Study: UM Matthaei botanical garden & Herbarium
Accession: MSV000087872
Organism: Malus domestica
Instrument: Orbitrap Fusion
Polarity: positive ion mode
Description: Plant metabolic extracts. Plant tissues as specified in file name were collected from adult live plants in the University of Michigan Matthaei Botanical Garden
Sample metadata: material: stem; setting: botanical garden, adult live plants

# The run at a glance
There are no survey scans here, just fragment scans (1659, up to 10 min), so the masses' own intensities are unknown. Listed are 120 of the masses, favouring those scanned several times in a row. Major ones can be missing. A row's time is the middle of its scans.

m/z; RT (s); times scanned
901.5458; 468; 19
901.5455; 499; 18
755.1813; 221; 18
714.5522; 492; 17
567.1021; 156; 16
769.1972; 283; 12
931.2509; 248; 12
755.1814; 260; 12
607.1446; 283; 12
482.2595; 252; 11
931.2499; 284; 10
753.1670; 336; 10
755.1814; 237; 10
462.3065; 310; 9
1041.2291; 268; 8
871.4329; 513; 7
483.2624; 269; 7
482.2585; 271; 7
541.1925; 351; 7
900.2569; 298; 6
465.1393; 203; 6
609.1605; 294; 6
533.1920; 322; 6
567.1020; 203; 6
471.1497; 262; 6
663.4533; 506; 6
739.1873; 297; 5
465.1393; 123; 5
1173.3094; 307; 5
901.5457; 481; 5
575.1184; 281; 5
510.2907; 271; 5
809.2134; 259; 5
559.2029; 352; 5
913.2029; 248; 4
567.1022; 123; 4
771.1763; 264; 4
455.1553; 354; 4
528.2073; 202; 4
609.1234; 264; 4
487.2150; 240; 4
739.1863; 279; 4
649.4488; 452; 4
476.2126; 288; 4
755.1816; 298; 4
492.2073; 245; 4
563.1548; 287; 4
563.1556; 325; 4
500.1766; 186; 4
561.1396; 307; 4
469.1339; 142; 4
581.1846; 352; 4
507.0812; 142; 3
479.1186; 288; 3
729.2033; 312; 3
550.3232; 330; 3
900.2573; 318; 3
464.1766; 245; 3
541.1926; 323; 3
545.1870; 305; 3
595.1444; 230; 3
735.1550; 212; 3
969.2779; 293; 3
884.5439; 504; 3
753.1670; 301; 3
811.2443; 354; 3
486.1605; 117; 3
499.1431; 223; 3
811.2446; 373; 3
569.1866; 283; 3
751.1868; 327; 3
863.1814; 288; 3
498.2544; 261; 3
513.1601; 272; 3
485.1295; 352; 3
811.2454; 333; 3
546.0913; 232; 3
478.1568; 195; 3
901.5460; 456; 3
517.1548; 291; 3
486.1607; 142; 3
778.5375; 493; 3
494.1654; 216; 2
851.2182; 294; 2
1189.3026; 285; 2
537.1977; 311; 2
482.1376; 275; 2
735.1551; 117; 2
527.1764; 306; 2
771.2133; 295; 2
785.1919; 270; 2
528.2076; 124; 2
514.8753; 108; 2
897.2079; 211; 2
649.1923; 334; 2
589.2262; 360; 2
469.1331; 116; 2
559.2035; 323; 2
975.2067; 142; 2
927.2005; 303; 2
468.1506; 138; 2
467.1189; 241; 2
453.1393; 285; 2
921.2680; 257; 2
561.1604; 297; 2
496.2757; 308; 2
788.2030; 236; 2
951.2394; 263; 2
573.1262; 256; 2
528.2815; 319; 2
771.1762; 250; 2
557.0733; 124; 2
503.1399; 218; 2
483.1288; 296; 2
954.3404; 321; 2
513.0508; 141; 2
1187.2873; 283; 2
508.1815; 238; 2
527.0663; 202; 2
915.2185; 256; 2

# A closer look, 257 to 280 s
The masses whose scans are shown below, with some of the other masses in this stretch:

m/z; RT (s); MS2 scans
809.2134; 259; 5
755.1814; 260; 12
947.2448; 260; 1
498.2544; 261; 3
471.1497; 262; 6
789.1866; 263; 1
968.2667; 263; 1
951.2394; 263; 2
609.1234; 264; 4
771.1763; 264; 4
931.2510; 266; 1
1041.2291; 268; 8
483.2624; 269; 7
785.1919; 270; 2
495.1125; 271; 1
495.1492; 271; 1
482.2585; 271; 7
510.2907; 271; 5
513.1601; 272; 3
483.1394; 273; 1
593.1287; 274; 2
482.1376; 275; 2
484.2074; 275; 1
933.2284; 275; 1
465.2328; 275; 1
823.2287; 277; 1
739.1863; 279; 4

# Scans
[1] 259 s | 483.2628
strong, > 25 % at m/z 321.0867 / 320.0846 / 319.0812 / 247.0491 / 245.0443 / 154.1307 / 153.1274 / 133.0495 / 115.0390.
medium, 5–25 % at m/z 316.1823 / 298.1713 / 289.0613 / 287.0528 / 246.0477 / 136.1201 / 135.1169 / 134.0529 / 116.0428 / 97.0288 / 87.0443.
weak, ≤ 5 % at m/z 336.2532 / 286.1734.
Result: The ion is C21H40NO11+. The selected precursor is its M+1 isotope peak.

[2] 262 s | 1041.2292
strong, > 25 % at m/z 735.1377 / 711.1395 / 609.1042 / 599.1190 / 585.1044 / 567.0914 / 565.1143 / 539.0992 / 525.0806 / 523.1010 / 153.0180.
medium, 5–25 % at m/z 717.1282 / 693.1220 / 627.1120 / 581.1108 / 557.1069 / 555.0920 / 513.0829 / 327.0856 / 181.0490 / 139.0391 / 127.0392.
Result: Ion C51H45O24+, likely [M+H]+ of C51H44O24; structure open.
Assigned peaks:
127.0392 C6H7O3+
139.0391 C7H7O3+
153.0180 C7H5O4+
181.0490 C9H9O4+
327.0856 C18H15O6+
513.0829 C28H17O10+
581.1108 C32H21O11+
585.1044 C31H21O12+
599.1190 C32H23O12+
609.1042 C33H21O12+
627.1120 C33H23O13+
693.1220 C37H25O14+
711.1395 C30H31O20+

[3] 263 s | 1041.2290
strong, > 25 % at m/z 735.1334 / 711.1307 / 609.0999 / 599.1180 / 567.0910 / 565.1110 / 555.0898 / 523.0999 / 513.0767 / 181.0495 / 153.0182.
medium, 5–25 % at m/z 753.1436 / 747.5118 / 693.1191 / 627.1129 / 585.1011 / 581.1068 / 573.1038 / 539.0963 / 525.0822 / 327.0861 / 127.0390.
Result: Ion C51H45O24+, likely [M+H]+ of C51H44O24; structure open.
Assigned peaks:
127.0390 C6H7O3+
153.0182 C7H5O4+
181.0495 C9H9O4+
327.0861 C18H15O6+
573.1038 C30H21O12+
585.1011 C31H21O12+
599.1180 C32H23O12+
627.1129 C33H23O13+
735.1334 C39H27O15+
753.1436 C39H29O16+

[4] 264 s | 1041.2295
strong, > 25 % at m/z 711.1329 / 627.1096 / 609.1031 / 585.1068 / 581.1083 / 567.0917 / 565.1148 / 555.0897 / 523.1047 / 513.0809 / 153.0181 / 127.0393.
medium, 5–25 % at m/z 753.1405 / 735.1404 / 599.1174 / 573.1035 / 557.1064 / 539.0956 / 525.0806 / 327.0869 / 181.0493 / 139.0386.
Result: Ion C51H45O24+, likely [M+H]+ of C51H44O24; structure open.
Assigned peaks:
127.0393 C6H7O3+
139.0386 C7H7O3+
153.0181 C7H5O4+
181.0493 C9H9O4+
327.0869 C18H15O6+
513.0809 C28H17O10+
573.1035 C30H21O12+
581.1083 C32H21O11+
585.1068 C24H25O17+
599.1174 C32H23O12+
609.1031 C33H21O12+
711.1329 C37H27O15+
735.1404 C32H31O20+

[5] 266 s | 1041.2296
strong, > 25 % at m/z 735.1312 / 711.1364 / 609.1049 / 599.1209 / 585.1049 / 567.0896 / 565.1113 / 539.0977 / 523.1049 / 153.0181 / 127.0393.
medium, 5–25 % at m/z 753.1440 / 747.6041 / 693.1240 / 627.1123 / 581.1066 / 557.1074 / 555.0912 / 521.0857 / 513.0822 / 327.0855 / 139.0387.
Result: Ion C51H45O24+, likely [M+H]+ of C51H44O24; structure open.
Assigned peaks:
127.0393 C6H7O3+
139.0387 C7H7O3+
153.0181 C7H5O4+
327.0855 C18H15O6+
513.0822 C28H17O10+
585.1049 C31H21O12+
599.1209 C32H23O12+
609.1049 C33H21O12+
627.1123 C33H23O13+
693.1240 C37H25O14+
711.1364 C37H27O15+
753.1440 C39H29O16+

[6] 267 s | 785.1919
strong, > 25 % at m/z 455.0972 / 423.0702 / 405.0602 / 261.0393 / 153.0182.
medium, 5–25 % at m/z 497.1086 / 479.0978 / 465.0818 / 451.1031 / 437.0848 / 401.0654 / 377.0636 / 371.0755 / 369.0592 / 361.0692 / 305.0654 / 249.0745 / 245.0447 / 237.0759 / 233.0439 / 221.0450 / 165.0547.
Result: Ion C37H37O19+, likely [M+H]+ of C37H36O19; structure open.
Assigned peaks:
153.0182 C7H5O4+
165.0547 C9H9O3+
221.0450 C11H9O5+
233.0439 C12H9O5+
237.0759 C12H13O5+
245.0447 C13H9O5+
261.0393 C13H9O6+
305.0654 C15H13O7+
361.0692 C21H13O6+
369.0592 C19H13O8+
371.0755 C19H15O8+
401.0654 C23H13O7+
405.0602 C22H13O8+
423.0702 C22H15O9+
451.1031 C24H19O9+
455.0972 C23H19O10+
465.0818 C24H17O10+
479.0978 C25H19O10+
497.1086 C25H21O11+

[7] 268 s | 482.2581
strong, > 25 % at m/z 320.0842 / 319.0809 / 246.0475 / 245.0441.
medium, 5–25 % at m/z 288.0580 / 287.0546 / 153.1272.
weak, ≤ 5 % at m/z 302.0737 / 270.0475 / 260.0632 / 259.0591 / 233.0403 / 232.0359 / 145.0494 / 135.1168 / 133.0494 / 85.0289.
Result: Ion C21H40NO11+, likely [M+NH4]+ of C21H36O11; structure open. Much of the strong signal is not assigned to this ion.

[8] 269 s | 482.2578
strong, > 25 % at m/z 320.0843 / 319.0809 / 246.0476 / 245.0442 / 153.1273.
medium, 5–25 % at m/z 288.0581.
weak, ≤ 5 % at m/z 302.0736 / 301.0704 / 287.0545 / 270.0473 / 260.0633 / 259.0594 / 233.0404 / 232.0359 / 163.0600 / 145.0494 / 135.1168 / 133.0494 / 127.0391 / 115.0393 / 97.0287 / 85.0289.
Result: Ion C21H40NO11+, likely [M+NH4]+ of C21H36O11; structure open. Much of the strong signal is not assigned to this ion.

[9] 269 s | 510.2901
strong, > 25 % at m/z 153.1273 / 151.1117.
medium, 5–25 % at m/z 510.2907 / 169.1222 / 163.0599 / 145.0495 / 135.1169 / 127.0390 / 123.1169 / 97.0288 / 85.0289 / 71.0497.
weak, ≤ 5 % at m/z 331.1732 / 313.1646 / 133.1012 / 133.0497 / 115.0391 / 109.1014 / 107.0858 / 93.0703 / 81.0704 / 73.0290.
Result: Ion formula probably C23H44NO11+.
Assigned peaks:
71.0497 C4H7O+
85.0289 C4H5O2+
97.0288 C5H5O2+
123.1169 C9H15+
127.0390 C6H7O3+
135.1169 C10H15+
145.0495 C6H9O4+
151.1117 C10H15O+
153.1273 C10H17O+
163.0599 C6H11O5+
169.1222 C10H17O2+
510.2907 C23H44NO11+ precursor

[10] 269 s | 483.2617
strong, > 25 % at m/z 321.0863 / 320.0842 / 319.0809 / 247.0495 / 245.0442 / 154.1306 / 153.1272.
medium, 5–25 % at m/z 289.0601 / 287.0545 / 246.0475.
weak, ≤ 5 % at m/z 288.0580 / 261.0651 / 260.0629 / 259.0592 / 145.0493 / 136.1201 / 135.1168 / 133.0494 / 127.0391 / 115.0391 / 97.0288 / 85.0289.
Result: The ion is C21H40NO11+. The selected precursor is its M+1 isotope peak.

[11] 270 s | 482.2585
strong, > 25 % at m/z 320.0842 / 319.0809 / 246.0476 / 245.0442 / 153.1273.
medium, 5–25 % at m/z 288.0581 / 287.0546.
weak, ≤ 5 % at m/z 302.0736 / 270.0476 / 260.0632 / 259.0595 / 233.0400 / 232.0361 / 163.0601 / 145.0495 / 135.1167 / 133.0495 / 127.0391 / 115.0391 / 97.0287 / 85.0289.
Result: Ion C21H40NO11+, likely [M+NH4]+ of C21H36O11; structure open. Much of the strong signal is not assigned to this ion.

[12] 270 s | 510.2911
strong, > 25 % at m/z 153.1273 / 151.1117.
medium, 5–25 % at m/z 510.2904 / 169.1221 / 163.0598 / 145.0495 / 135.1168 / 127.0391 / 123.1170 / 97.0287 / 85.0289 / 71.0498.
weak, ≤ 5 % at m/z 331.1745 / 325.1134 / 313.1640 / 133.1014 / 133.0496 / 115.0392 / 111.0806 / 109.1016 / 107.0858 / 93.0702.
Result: Ion formula probably C23H44NO11+.
Assigned peaks:
71.0498 C4H7O+
85.0289 C4H5O2+
97.0287 C5H5O2+
123.1170 C9H15+
127.0391 C6H7O3+
133.0496 C5H9O4+
135.1168 C10H15+
145.0495 C6H9O4+
151.1117 C10H15O+
153.1273 C10H17O+
163.0598 C6H11O5+
169.1221 C10H17O2+
331.1745 C16H27O7+
510.2904 C23H44NO11+ precursor

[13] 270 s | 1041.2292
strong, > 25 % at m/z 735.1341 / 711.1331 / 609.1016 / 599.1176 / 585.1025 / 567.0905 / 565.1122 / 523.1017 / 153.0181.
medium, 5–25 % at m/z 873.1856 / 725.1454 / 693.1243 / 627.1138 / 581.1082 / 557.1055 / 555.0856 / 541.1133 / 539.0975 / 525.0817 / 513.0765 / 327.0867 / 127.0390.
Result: Ion C51H45O24+, likely [M+H]+ of C51H44O24; structure open.
Assigned peaks:
127.0390 C6H7O3+
153.0181 C7H5O4+
327.0867 C18H15O6+
581.1082 C32H21O11+
585.1025 C31H21O12+
599.1176 C32H23O12+
609.1016 C33H21O12+
627.1138 C33H23O13+
693.1243 C37H25O14+
711.1331 C37H27O15+
735.1341 C39H27O15+

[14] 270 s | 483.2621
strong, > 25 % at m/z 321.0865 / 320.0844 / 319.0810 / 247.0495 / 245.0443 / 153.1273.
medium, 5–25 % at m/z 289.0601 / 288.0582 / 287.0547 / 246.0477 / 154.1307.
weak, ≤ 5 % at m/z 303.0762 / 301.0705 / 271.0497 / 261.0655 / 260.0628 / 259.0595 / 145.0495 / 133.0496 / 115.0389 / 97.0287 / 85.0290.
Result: The ion is C21H40NO11+. The selected precursor is its M+1 isotope peak.

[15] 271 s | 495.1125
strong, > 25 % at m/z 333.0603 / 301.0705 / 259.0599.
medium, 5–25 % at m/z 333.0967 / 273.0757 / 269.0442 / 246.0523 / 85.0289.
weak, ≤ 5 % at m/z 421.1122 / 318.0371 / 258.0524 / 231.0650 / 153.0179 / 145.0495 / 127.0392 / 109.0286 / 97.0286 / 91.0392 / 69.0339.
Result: Ion C22H23O13+, likely [M+H]+ of C22H22O13; structure open.
Possible structures for C22H22O13 [M+H]+ (probability):
Laricitrin 3-O-glucoside, COc1cc(-c2oc3cc(O)cc(O)c3c(=O)c2OC2OC(CO)C(O)C(O)C2O)cc(O)c1O (0.17)
methoxy-myricetin-3-O-hexoside, COc1c(O)cc(-c2oc3cc(O)cc(O)c3c(=O)c2OC2OC(CO)C(O)C(O)C2O)cc1O (0.08)
other (0.75)
Assigned peaks:
85.0289 C4H5O2+
259.0599 C14H11O5+
269.0442 C15H9O5+
273.0757 C15H13O5+
301.0705 C16H13O6+
333.0603 C16H13O8+
333.0967 C17H17O7+

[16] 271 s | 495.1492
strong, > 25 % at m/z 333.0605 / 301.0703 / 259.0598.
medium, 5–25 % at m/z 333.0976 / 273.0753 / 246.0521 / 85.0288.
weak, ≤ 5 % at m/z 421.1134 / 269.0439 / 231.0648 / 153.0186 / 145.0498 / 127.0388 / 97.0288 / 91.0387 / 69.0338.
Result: The ion is C23H27O12+.
Assigned peaks:
85.0288 C4H5O2+
259.0598 C14H11O5+
269.0439 C15H9O5+
273.0753 C15H13O5+
301.0703 C16H13O6+
333.0605 C16H13O8+
333.0976 C17H17O7+

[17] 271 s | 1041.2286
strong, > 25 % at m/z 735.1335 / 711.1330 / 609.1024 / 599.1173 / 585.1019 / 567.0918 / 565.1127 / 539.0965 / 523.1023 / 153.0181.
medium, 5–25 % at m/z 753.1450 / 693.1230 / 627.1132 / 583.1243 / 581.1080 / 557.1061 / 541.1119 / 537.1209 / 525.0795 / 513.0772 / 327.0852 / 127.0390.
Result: Ion C51H45O24+, likely [M+H]+ of C51H44O24; structure open.
Assigned peaks:
127.0390 C6H7O3+
153.0181 C7H5O4+
327.0852 C18H15O6+
581.1080 C32H21O11+
583.1243 C32H23O11+
585.1019 C31H21O12+
599.1173 C32H23O12+
609.1024 C33H21O12+
627.1132 C33H23O13+
693.1230 C37H25O14+
711.1330 C37H27O15+
735.1335 C39H27O15+
753.1450 C39H29O16+

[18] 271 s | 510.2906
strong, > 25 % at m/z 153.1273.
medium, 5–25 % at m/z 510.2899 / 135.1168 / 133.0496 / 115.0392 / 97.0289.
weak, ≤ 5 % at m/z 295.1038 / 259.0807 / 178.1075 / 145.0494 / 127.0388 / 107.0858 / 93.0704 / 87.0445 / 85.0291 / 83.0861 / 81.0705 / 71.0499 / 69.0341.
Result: Ion formula probably C23H44NO11+.
Assigned peaks:
97.0289 C5H5O2+
115.0392 C5H7O3+
133.0496 C5H9O4+
135.1168 C10H15+
153.1273 C10H17O+
510.2899 C23H44NO11+ precursor

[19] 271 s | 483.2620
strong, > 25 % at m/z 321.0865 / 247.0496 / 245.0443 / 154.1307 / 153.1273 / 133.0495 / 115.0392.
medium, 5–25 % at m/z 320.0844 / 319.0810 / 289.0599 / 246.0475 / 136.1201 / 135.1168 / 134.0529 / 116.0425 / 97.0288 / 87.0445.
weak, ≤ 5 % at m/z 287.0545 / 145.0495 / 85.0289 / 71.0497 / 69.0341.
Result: Ion formula probably C21H40NO11+. The selected precursor is its M+1 isotope peak.

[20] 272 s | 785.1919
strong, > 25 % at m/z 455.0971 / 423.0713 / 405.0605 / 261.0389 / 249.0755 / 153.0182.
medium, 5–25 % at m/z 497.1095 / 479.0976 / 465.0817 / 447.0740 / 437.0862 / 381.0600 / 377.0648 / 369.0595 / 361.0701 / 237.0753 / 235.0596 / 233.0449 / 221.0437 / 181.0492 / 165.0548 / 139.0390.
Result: Ion C37H37O19+, likely [M+H]+ of C37H36O19; structure open.
Assigned peaks:
139.0390 C7H7O3+
153.0182 C7H5O4+
165.0548 C9H9O3+
181.0492 C9H9O4+
221.0437 C11H9O5+
233.0449 C12H9O5+
235.0596 C12H11O5+
237.0753 C12H13O5+
249.0755 C13H13O5+
261.0389 C13H9O6+
361.0701 C21H13O6+
369.0595 C19H13O8+
377.0648 C21H13O7+
381.0600 C20H13O8+
405.0605 C22H13O8+
423.0713 C22H15O9+
437.0862 C23H17O9+
455.0971 C23H19O10+
465.0817 C24H17O10+
479.0976 C25H19O10+
497.1095 C25H21O11+

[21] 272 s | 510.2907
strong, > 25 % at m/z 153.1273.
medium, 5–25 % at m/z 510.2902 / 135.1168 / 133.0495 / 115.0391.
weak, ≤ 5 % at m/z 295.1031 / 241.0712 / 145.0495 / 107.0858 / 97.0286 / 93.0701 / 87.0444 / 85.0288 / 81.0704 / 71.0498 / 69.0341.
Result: Ion formula probably C23H44NO11+.
Assigned peaks:
115.0391 C5H7O3+
133.0495 C5H9O4+
135.1168 C10H15+
153.1273 C10H17O+
510.2902 C23H44NO11+ precursor

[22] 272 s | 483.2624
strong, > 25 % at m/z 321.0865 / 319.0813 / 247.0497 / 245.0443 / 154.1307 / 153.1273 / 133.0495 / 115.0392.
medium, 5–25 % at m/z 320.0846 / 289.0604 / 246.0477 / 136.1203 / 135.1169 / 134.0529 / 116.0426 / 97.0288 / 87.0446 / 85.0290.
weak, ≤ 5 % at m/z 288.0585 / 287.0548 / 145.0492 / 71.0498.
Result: The ion is C21H40NO11+. The selected precursor is its M+1 isotope peak.

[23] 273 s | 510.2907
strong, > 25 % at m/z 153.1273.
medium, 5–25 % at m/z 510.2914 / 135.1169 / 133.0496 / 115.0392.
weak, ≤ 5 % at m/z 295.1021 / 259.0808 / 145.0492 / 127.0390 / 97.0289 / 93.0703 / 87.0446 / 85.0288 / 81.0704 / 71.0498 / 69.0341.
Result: Ion formula probably C23H44NO11+.
Assigned peaks:
97.0289 C5H5O2+
115.0392 C5H7O3+
133.0496 C5H9O4+
135.1169 C10H15+
153.1273 C10H17O+
510.2914 C23H44NO11+ precursor

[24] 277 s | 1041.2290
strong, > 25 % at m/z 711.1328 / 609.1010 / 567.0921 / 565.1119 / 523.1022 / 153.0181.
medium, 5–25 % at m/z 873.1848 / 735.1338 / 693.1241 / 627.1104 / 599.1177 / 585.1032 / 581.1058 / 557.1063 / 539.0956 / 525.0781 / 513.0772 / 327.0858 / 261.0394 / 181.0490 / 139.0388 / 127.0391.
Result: Ion C51H45O24+, likely [M+H]+ of C51H44O24; structure open.
Assigned peaks:
127.0391 C6H7O3+
139.0388 C7H7O3+
153.0181 C7H5O4+
181.0490 C9H9O4+
261.0394 C13H9O6+
327.0858 C18H15O6+
585.1032 C31H21O12+
599.1177 C32H23O12+
609.1010 C33H21O12+
693.1241 C37H25O14+
711.1328 C37H27O15+
735.1338 C39H27O15+

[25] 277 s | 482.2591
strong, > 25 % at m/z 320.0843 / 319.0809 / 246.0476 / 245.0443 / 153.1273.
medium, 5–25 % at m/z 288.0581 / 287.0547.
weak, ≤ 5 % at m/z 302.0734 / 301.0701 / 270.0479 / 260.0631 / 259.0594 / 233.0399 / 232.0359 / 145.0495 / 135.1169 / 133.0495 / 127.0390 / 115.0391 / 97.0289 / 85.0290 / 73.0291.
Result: Ion C21H40NO11+, likely [M+NH4]+ of C21H36O11; structure open. Much of the strong signal is not assigned to this ion.

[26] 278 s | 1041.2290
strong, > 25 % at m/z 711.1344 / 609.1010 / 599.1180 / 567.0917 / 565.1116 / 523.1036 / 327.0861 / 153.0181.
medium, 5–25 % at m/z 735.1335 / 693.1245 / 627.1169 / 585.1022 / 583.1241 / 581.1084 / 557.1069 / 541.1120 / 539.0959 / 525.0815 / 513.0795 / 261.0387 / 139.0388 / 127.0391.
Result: Ion C51H45O24+, likely [M+H]+ of C51H44O24; structure open.
Assigned peaks:
127.0391 C6H7O3+
139.0388 C7H7O3+
153.0181 C7H5O4+
261.0387 C13H9O6+
327.0861 C18H15O6+
513.0795 C28H17O10+
581.1084 C32H21O11+
583.1241 C32H23O11+
585.1022 C31H21O12+
599.1180 C32H23O12+
609.1010 C33H21O12+
693.1245 C37H25O14+
711.1344 C37H27O15+
735.1335 C39H27O15+

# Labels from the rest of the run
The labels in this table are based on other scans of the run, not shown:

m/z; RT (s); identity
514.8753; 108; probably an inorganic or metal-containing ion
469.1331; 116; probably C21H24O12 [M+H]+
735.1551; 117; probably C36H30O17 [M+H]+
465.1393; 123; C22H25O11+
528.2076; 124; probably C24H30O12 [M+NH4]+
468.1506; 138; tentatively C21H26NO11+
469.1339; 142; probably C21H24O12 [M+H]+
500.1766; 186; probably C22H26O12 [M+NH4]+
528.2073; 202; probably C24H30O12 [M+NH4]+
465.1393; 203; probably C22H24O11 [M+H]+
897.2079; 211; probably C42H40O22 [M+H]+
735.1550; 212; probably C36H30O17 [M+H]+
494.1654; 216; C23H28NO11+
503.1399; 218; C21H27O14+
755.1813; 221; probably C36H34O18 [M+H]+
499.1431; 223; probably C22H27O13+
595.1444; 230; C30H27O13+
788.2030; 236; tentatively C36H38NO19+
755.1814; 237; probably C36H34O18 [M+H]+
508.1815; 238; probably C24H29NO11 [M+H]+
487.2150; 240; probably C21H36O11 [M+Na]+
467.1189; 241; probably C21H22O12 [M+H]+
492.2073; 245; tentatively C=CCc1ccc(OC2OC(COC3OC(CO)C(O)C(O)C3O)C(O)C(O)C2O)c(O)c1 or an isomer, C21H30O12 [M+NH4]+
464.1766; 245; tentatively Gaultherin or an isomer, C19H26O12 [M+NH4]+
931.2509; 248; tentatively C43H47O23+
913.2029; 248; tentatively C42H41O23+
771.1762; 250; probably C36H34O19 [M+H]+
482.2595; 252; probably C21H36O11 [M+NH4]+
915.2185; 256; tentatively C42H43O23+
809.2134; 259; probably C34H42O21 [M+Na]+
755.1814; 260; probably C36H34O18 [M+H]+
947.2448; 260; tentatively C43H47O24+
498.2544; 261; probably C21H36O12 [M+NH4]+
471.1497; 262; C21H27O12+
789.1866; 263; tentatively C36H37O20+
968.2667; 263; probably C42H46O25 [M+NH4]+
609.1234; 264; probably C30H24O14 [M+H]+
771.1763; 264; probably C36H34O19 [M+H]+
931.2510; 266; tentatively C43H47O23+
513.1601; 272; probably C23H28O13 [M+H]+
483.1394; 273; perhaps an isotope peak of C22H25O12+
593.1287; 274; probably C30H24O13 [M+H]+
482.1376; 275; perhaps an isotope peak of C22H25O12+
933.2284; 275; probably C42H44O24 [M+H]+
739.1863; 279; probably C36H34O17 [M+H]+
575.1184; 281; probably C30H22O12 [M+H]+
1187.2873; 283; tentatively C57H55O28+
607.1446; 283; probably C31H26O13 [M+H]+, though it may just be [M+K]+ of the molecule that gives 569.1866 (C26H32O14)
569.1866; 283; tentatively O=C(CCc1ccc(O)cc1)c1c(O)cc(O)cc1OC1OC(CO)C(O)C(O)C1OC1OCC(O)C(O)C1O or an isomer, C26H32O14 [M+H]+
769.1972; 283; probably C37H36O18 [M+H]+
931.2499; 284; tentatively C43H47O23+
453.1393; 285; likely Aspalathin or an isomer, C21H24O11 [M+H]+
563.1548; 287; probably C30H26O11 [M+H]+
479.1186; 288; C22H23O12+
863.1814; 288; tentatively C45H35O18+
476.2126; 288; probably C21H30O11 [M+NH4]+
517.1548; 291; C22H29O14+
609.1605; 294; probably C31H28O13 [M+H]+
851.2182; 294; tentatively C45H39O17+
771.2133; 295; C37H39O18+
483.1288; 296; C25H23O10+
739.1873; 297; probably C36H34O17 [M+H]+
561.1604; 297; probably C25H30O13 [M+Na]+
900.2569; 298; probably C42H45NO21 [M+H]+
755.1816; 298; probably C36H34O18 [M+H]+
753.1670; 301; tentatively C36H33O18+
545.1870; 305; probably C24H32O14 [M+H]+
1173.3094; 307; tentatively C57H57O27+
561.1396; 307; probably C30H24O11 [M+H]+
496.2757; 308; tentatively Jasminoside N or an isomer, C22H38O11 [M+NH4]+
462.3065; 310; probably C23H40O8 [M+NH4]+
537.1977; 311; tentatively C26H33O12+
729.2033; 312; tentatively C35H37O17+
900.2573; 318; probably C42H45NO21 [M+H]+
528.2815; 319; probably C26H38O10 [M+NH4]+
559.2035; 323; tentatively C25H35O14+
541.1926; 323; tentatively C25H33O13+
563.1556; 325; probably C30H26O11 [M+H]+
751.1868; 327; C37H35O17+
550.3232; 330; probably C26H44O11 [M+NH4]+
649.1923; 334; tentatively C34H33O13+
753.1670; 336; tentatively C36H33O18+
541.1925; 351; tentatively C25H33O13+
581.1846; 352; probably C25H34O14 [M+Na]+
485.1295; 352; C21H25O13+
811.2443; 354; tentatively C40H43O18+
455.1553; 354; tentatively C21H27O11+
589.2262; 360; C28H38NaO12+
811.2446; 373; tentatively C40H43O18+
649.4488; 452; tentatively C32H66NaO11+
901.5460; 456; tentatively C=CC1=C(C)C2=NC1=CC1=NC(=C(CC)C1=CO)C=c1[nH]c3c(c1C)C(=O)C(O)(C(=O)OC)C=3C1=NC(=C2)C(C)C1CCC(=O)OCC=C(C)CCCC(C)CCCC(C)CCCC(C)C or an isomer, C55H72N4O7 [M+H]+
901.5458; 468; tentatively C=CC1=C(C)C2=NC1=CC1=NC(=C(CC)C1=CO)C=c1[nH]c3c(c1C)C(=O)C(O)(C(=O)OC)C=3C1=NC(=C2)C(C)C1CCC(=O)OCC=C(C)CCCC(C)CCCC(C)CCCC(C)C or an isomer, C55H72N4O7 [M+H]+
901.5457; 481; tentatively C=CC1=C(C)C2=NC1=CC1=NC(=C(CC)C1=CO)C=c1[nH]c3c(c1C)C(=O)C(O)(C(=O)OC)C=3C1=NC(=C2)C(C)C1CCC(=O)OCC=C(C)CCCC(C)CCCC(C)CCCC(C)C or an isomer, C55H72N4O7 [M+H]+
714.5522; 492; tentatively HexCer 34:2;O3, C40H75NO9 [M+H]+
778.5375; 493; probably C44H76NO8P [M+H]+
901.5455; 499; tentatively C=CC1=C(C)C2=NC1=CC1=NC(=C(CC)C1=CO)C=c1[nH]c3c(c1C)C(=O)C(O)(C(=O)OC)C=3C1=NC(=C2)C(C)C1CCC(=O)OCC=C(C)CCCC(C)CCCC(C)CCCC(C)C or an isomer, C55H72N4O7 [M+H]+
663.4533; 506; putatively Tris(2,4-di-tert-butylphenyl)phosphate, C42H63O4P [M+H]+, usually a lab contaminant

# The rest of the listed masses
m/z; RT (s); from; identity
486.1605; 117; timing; probably [M+NH4]+ of the molecule that gives 469.1331 (C21H24O12)
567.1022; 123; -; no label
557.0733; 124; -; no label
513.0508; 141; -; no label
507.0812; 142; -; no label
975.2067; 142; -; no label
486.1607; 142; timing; probably [M+NH4]+ of the molecule that gives 469.1339 (C21H24O12)
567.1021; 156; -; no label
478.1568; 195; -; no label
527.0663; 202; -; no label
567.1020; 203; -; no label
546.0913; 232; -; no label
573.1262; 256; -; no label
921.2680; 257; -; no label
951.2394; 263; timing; probably [M+H]+ of the molecule that gives 968.2667 (C42H46O25)
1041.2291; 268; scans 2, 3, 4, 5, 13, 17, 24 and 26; probably C51H44O24 [M+H]+
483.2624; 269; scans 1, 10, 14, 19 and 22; perhaps an isotope peak of C21H40NO11+
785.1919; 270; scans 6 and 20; probably C37H36O19 [M+H]+
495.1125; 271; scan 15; probably C22H22O13 [M+H]+
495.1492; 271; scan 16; C23H27O12+
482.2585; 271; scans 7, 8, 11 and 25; probably C21H36O11 [M+NH4]+ (the spectrum may be mixed)
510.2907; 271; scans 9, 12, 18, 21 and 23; tentatively C23H44NO11+
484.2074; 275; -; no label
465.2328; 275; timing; probably [M+H]+ of the molecule that gives 482.2585 (C21H36O11)
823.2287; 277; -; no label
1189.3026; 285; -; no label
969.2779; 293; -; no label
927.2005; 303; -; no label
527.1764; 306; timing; probably [M+H-H2O]+ of the molecule that gives 545.1870 (C24H32O14)
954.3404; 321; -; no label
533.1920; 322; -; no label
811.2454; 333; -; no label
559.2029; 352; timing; probably [M+H]+ of the molecule that gives 581.1846 (C25H34O14)
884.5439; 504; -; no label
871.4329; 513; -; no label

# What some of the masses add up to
- At 116 s, 2 masses probably come from one molecule, C21H24O12: 469.1331 [M+H]+ and 486.1605 [M+NH4]+.
- At 142 s, 2 masses probably come from one molecule, C21H24O12: 469.1339 [M+H]+ and 486.1607 [M+NH4]+.
- At 263 s, 2 masses probably come from one molecule, C42H46O25: 968.2667 [M+NH4]+ and 951.2394 [M+H]+.
- At 271 s, 2 masses probably come from one molecule, C21H36O11: 482.2585 [M+NH4]+ and 465.2328 [M+H]+.
- At 305 s, 2 masses probably come from one molecule, C24H32O14: 545.1870 [M+H]+ and 527.1764 [M+H-H2O]+.
- At 352 s, 2 masses probably come from one molecule, C25H34O14: 581.1846 [M+Na]+ and 559.2029 [M+H]+.